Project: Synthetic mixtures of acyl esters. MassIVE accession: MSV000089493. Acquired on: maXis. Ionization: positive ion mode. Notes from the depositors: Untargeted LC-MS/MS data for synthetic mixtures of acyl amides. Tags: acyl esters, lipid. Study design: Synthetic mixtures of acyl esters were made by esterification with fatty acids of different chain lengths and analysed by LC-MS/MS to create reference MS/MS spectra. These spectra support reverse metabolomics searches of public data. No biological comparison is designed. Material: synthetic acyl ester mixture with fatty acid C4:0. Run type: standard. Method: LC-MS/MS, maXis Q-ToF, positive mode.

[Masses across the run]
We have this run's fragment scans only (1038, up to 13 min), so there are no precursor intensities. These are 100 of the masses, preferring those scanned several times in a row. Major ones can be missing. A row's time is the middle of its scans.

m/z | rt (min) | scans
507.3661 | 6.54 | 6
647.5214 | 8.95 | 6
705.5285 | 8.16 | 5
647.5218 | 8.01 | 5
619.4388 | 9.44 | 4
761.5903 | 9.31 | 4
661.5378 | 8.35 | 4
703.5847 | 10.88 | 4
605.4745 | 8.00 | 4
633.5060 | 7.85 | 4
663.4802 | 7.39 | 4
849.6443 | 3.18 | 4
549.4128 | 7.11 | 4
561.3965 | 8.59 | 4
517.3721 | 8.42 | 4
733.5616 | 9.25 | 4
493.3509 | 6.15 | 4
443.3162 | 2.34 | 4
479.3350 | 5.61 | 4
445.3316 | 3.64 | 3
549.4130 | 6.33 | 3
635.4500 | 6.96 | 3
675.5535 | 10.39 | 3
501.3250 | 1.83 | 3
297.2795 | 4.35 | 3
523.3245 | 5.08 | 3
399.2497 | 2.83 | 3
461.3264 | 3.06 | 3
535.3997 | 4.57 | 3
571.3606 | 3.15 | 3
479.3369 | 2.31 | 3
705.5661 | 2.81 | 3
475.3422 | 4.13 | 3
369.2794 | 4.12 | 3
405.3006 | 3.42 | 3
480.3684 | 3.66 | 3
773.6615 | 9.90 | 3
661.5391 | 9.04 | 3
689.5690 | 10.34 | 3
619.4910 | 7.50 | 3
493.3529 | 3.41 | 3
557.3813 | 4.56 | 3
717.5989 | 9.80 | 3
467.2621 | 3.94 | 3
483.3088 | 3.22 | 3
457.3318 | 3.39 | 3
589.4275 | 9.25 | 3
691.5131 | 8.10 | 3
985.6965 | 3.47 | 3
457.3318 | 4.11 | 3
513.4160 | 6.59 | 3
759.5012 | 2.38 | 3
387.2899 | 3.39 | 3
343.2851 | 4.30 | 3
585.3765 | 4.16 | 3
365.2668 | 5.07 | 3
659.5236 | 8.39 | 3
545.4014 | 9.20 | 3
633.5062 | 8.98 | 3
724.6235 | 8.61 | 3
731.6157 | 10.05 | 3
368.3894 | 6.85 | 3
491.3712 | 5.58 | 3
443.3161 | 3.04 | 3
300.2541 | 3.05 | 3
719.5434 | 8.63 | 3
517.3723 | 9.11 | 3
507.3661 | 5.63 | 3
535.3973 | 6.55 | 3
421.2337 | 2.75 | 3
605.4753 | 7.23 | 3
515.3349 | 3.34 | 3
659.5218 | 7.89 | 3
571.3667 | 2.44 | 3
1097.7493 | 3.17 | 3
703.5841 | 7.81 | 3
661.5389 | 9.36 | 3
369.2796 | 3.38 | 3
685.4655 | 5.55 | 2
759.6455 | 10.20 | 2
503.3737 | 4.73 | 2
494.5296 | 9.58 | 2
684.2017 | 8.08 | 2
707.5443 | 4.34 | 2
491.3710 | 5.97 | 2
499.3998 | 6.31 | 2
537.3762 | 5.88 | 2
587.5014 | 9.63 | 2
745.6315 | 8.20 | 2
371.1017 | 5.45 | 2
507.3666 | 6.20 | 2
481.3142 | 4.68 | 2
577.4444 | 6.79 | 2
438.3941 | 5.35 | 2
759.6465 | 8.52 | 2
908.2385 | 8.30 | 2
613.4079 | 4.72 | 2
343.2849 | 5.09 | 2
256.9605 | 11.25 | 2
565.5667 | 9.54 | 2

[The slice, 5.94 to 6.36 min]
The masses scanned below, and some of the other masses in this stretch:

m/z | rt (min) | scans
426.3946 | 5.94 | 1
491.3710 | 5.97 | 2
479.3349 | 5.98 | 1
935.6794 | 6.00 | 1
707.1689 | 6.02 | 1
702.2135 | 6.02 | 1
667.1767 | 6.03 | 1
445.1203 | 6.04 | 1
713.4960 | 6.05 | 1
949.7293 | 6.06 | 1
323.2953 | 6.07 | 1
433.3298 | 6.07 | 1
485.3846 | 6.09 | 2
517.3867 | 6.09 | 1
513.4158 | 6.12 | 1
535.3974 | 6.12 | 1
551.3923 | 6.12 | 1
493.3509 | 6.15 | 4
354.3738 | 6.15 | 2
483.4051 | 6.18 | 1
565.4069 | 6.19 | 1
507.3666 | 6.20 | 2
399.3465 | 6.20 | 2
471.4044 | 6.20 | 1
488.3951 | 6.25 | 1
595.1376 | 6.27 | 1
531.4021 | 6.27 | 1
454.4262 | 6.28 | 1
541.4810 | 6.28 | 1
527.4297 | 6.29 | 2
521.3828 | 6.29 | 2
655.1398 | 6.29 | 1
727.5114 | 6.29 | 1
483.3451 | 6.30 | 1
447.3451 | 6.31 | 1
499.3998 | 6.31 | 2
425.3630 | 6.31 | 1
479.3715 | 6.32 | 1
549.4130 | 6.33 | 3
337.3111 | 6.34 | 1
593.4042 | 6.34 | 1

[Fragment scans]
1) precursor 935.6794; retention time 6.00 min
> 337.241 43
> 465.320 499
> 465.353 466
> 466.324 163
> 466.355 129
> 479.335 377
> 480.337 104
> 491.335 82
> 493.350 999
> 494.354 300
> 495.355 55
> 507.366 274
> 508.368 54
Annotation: Tentative composition C52H96NaO12+. Another ion of the same compound would help confirm this.
Fragment ions: 465.353: C26H50NaO5+

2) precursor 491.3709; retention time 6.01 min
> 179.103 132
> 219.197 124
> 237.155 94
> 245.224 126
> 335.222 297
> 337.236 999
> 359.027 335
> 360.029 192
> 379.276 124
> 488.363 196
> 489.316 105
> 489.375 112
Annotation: Tentative composition C28H52NaO5+. Another ion of the same compound would help confirm this.

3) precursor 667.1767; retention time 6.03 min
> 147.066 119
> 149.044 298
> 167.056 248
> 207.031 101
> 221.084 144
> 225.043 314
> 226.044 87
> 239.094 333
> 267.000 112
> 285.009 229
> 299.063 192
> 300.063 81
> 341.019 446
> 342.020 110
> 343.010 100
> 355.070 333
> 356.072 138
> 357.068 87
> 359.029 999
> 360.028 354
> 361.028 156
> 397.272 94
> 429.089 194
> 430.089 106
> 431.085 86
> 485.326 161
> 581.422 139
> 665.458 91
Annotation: Likely siloxane background ion.

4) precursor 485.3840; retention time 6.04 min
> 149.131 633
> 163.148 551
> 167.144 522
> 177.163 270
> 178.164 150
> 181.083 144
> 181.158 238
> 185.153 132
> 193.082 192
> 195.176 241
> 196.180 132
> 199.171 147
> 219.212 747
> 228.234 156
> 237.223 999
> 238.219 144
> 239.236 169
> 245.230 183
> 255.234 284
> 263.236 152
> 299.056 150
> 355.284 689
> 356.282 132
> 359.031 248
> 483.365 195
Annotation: Ion C28H53O6+, likely [M+H]+ of C28H52O6; structure open.

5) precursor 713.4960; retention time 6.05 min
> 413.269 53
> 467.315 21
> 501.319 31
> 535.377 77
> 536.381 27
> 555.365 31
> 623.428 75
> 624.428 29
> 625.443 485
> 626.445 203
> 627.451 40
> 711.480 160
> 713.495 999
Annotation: Tentative composition C41H70NaO8+.
Fragment ions: 713.495: C41H70NaO8+ precursor; 555.365: C32H52NaO6+; 535.377: C33H52NaO4+; 413.269: C26H37O4+

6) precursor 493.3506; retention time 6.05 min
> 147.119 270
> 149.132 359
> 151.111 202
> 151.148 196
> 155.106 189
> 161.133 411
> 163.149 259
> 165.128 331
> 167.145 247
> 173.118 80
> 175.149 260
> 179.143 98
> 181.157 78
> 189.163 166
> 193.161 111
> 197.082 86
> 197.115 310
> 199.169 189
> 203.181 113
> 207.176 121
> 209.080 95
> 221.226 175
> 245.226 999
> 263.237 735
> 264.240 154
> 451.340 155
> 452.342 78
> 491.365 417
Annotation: Composition C27H50NaO6+; not identified further. A better scan would help confirm this.
Fragment ions: 263.237: C18H31O+; 245.226: C18H29+; 221.226: C16H29+; 209.080: C11H13O4+; 199.169: C12H23O2+; 197.115: C9H18NaO3+; 189.163: C14H21+; 181.157: C10H22NaO+; 179.143: C12H19O+; 163.149: C12H19+; 161.133: C12H17+; 155.106: C9H15O2+; 151.148: C11H19+; 151.111: C10H15O+; 149.132: C11H17+

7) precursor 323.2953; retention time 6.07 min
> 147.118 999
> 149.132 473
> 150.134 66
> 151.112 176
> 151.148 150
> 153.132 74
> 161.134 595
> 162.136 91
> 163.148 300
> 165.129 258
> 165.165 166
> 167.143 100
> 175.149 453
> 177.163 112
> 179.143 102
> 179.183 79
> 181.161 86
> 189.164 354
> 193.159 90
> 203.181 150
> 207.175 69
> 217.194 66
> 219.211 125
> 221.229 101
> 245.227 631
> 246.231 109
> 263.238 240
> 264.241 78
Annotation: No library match. Formula: undetermined. By mass alone: 167.143 C11H19O+, 163.148 C12H19+, 151.148 C11H19+, 151.112 C10H15O+, 149.132 C11H17+.

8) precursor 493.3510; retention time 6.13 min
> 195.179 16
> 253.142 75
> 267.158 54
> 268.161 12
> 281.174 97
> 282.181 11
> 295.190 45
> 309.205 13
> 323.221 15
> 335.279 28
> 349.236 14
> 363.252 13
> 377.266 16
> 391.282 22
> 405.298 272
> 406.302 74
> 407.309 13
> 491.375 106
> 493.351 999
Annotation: Ion C27H50NaO6+, likely [M+Na]+ of C27H50O6; structure open. A better scan would help confirm this.
Fragment ions: 493.351: C27H50NaO6+ precursor; 377.266: C21H38NaO4+; 349.236: C19H34NaO4+; 335.279: C18H39O5+; 323.221: C19H31O4+; 309.205: C18H29O4+; 295.190: C17H27O4+; 281.174: C16H25O4+; 267.158: C15H23O4+; 253.142: C14H21O4+

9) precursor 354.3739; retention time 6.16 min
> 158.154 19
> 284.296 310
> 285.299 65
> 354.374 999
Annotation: Ion C23H48NO+, likely [M+H]+ of C23H47NO; structure open.
Fragment ions: 354.374: C23H48NO+ precursor; 284.296: C18H38NO+ (loss of C5H10); 158.154: C9H20NO+

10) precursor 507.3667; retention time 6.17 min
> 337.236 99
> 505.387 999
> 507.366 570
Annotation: Composition C28H52NaO6+; not identified further. A better scan would help confirm this. Some main peaks are unassigned, so the spectrum may be mixed.

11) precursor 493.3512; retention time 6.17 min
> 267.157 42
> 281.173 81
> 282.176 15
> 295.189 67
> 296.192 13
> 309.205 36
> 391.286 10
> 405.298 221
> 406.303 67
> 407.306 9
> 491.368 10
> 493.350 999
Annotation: Tentative composition C27H50NaO6+.
Fragment ions: 493.350: C27H50NaO6+ precursor; 309.205: C18H29O4+

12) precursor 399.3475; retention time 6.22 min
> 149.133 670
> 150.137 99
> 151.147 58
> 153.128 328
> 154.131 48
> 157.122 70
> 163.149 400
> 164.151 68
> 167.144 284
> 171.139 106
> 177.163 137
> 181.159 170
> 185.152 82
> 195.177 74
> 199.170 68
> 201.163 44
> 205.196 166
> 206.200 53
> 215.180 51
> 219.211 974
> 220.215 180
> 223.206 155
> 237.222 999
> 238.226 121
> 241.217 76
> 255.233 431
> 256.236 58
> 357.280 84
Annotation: Tentative composition C24H47O4+. A better scan would help confirm this.

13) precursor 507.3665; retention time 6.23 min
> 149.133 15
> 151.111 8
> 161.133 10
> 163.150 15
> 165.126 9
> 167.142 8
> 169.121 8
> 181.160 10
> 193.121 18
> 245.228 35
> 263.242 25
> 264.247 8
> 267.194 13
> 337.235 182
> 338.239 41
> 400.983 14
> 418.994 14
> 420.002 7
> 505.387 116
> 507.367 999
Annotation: Composition C28H52NaO6+; not identified further. A better scan would help confirm this.

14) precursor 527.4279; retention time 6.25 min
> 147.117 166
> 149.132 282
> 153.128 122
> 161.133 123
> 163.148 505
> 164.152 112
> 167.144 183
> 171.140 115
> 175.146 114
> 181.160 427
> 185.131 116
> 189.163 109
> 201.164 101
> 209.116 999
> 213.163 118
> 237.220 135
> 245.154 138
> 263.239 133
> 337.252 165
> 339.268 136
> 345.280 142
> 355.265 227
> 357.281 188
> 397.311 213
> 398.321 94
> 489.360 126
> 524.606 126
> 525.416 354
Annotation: Tentative composition C31H59O6+. A better scan would help confirm this.

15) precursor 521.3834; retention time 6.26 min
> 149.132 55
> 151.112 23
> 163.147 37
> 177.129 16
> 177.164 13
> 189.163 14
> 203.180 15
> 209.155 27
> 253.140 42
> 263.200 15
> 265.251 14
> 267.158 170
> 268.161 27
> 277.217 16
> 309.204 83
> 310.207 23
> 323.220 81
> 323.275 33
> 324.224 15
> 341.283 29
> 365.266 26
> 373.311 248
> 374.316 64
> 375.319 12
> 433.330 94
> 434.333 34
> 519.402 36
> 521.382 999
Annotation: Ion C29H54NaO6+, likely [M+Na]+ of C29H54O6; structure open. Another ion of the same compound would help confirm this.
Fragment ions: 521.382: C29H54NaO6+ precursor; 365.266: C20H38NaO4+; 323.220: C19H31O4+; 309.204: C16H30NaO4+; 277.217: C18H29O2+; 267.158: C15H23O4+; 265.251: C18H33O+; 263.200: C17H27O2+; 253.140: C12H22NaO4+; 203.180: C15H23+; 189.163: C14H21+; 177.164: C13H21+; 163.147: C12H19+; 151.112: C10H15O+; 149.132: C11H17+

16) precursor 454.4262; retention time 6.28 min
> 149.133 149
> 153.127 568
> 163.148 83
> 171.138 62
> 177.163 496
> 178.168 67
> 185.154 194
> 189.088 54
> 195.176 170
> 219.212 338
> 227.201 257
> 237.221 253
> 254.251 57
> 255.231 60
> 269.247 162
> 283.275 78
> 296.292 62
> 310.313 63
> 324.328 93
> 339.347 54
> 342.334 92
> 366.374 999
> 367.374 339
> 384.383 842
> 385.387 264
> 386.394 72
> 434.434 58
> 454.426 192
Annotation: Composition C28H56NO3+; not identified further.
Fragment ions: 454.426: C28H56NO3+ precursor; 384.383: C24H50NO2+ (loss of C4H6O); 366.374: C24H48NO+ (loss of C4H8O2); 269.247: C17H33O2+; 255.231: C16H31O2+; 237.221: C16H29O+; 227.201: C14H27O2+; 185.154: C11H21O2+; 177.163: C13H21+; 171.138: C10H19O2+; 163.148: C12H19+; 153.127: C10H17O+; 149.133: C11H17+
Possible structures for C28H55NO3 [M+H]+ (probability): [6-(octadecylamino)-6-oxohexyl] butanoate, CCCCCCCCCCCCCCCCCCNC(=O)CCCCCOC(=O)CCC 14%; none of these 86%

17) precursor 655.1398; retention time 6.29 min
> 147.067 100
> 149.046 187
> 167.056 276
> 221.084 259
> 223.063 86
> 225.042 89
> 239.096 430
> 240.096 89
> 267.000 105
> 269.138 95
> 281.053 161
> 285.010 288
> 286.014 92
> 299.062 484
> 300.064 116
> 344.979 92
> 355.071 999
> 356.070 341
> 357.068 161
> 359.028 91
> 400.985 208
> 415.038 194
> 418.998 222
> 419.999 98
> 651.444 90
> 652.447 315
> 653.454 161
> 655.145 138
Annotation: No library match. Formula: undetermined. By mass alone: 167.056 C6H7N4O2+, 149.046 C6H5N4O+.

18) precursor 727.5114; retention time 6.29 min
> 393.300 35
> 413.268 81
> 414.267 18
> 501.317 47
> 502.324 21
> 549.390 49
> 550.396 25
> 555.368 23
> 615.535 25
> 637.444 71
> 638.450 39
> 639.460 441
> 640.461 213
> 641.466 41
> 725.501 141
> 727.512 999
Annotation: Tentative composition C42H72NaO8+.
Fragment ions: 727.512: C42H72NaO8+ precursor; 615.535: C40H71O4+; 549.390: C34H54NaO4+; 501.317: C28H46NaO6+; 413.268: C26H37O4+; 393.300: C24H41O4+
Possible structures for C42H72O8 [M+Na]+ (probability): C=C1CC2OC(C3C(C(C)C)C(OC(=O)CCCCCCCCCCCCCCC)CC(C)(OC(=O)CCC)C23)C(C)(OC(C)=O)CCC1O (in silico) 11%; none of these 89%

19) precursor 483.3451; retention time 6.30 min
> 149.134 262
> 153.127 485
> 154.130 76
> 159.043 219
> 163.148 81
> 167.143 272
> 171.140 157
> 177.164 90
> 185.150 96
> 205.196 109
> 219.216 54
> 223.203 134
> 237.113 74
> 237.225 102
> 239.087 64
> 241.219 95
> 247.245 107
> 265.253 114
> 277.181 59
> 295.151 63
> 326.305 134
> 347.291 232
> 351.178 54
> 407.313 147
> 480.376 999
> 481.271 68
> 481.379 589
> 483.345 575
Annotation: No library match. Formula: undetermined. By mass alone: 167.143 C11H19O+, 163.148 C12H19+, 153.127 C10H17O+.

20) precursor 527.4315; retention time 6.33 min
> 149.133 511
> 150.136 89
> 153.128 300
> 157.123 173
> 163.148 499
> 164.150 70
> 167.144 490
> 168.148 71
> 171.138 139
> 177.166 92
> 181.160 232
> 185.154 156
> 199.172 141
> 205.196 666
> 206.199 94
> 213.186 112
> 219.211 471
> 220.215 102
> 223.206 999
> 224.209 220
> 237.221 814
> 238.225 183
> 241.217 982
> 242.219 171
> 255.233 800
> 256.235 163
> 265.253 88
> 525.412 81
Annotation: Ion C31H59O6+, likely [M+H]+ of C31H58O6; structure open.
Fragment ions: 265.253: C18H33O+; 255.233: C16H31O2+; 237.221: C16H29O+; 223.206: C15H27O+; 219.211: C16H27+; 205.196: C15H25+; 185.154: C11H21O2+; 171.138: C10H19O2+; 167.144: C11H19O+; 163.148: C12H19+; 157.123: C9H17O2+; 153.128: C10H17O+; 149.133: C11H17+

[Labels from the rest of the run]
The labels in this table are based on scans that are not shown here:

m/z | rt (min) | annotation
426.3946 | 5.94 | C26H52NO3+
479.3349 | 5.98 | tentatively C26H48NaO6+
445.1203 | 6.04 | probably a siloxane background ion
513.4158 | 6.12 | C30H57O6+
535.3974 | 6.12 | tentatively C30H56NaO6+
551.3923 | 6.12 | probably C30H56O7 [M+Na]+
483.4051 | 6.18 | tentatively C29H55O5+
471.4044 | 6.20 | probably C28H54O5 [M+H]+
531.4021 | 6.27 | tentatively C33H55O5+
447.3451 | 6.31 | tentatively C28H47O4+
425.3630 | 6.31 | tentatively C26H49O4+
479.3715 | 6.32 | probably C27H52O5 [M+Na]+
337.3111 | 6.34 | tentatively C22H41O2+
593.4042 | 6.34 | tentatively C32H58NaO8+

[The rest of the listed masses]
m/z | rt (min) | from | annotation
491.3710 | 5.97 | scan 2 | tentatively C28H52NaO5+
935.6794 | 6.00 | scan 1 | tentatively C52H96NaO12+
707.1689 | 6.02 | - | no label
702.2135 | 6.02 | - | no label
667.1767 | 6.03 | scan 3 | probably a siloxane background ion
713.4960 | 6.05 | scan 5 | tentatively C41H70NaO8+
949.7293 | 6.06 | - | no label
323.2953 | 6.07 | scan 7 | no label
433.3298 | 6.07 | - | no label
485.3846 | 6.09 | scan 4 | probably C28H52O6 [M+H]+
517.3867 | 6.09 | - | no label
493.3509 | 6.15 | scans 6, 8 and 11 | probably C27H50O6 [M+Na]+
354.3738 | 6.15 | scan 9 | probably C23H47NO [M+H]+
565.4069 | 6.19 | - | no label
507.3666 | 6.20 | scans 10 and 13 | probably C28H52NaO6+ (the spectrum may be mixed)
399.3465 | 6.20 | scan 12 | tentatively C24H47O4+
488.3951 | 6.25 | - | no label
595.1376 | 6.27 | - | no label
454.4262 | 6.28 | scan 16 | C28H56NO3+
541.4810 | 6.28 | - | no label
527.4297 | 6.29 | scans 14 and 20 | probably C31H58O6 [M+H]+
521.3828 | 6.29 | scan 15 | probably C29H54O6 [M+Na]+
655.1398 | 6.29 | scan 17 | no label
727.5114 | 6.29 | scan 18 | tentatively C42H72NaO8+
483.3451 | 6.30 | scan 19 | no label
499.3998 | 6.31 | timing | probably [M+H]+ of the molecule that gives 521.3828 (C29H54O6)
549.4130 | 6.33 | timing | probably [M+Na]+ of the molecule that gives 527.4297 (C31H58O6)

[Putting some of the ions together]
- At 6.29 min, 2 masses probably come from one molecule, C31H58O6: 527.4297 [M+H]+ and 549.4130 [M+Na]+.
- At 6.29 min, 2 masses probably come from one molecule, C29H54O6: 521.3828 [M+Na]+ and 499.3998 [M+H]+.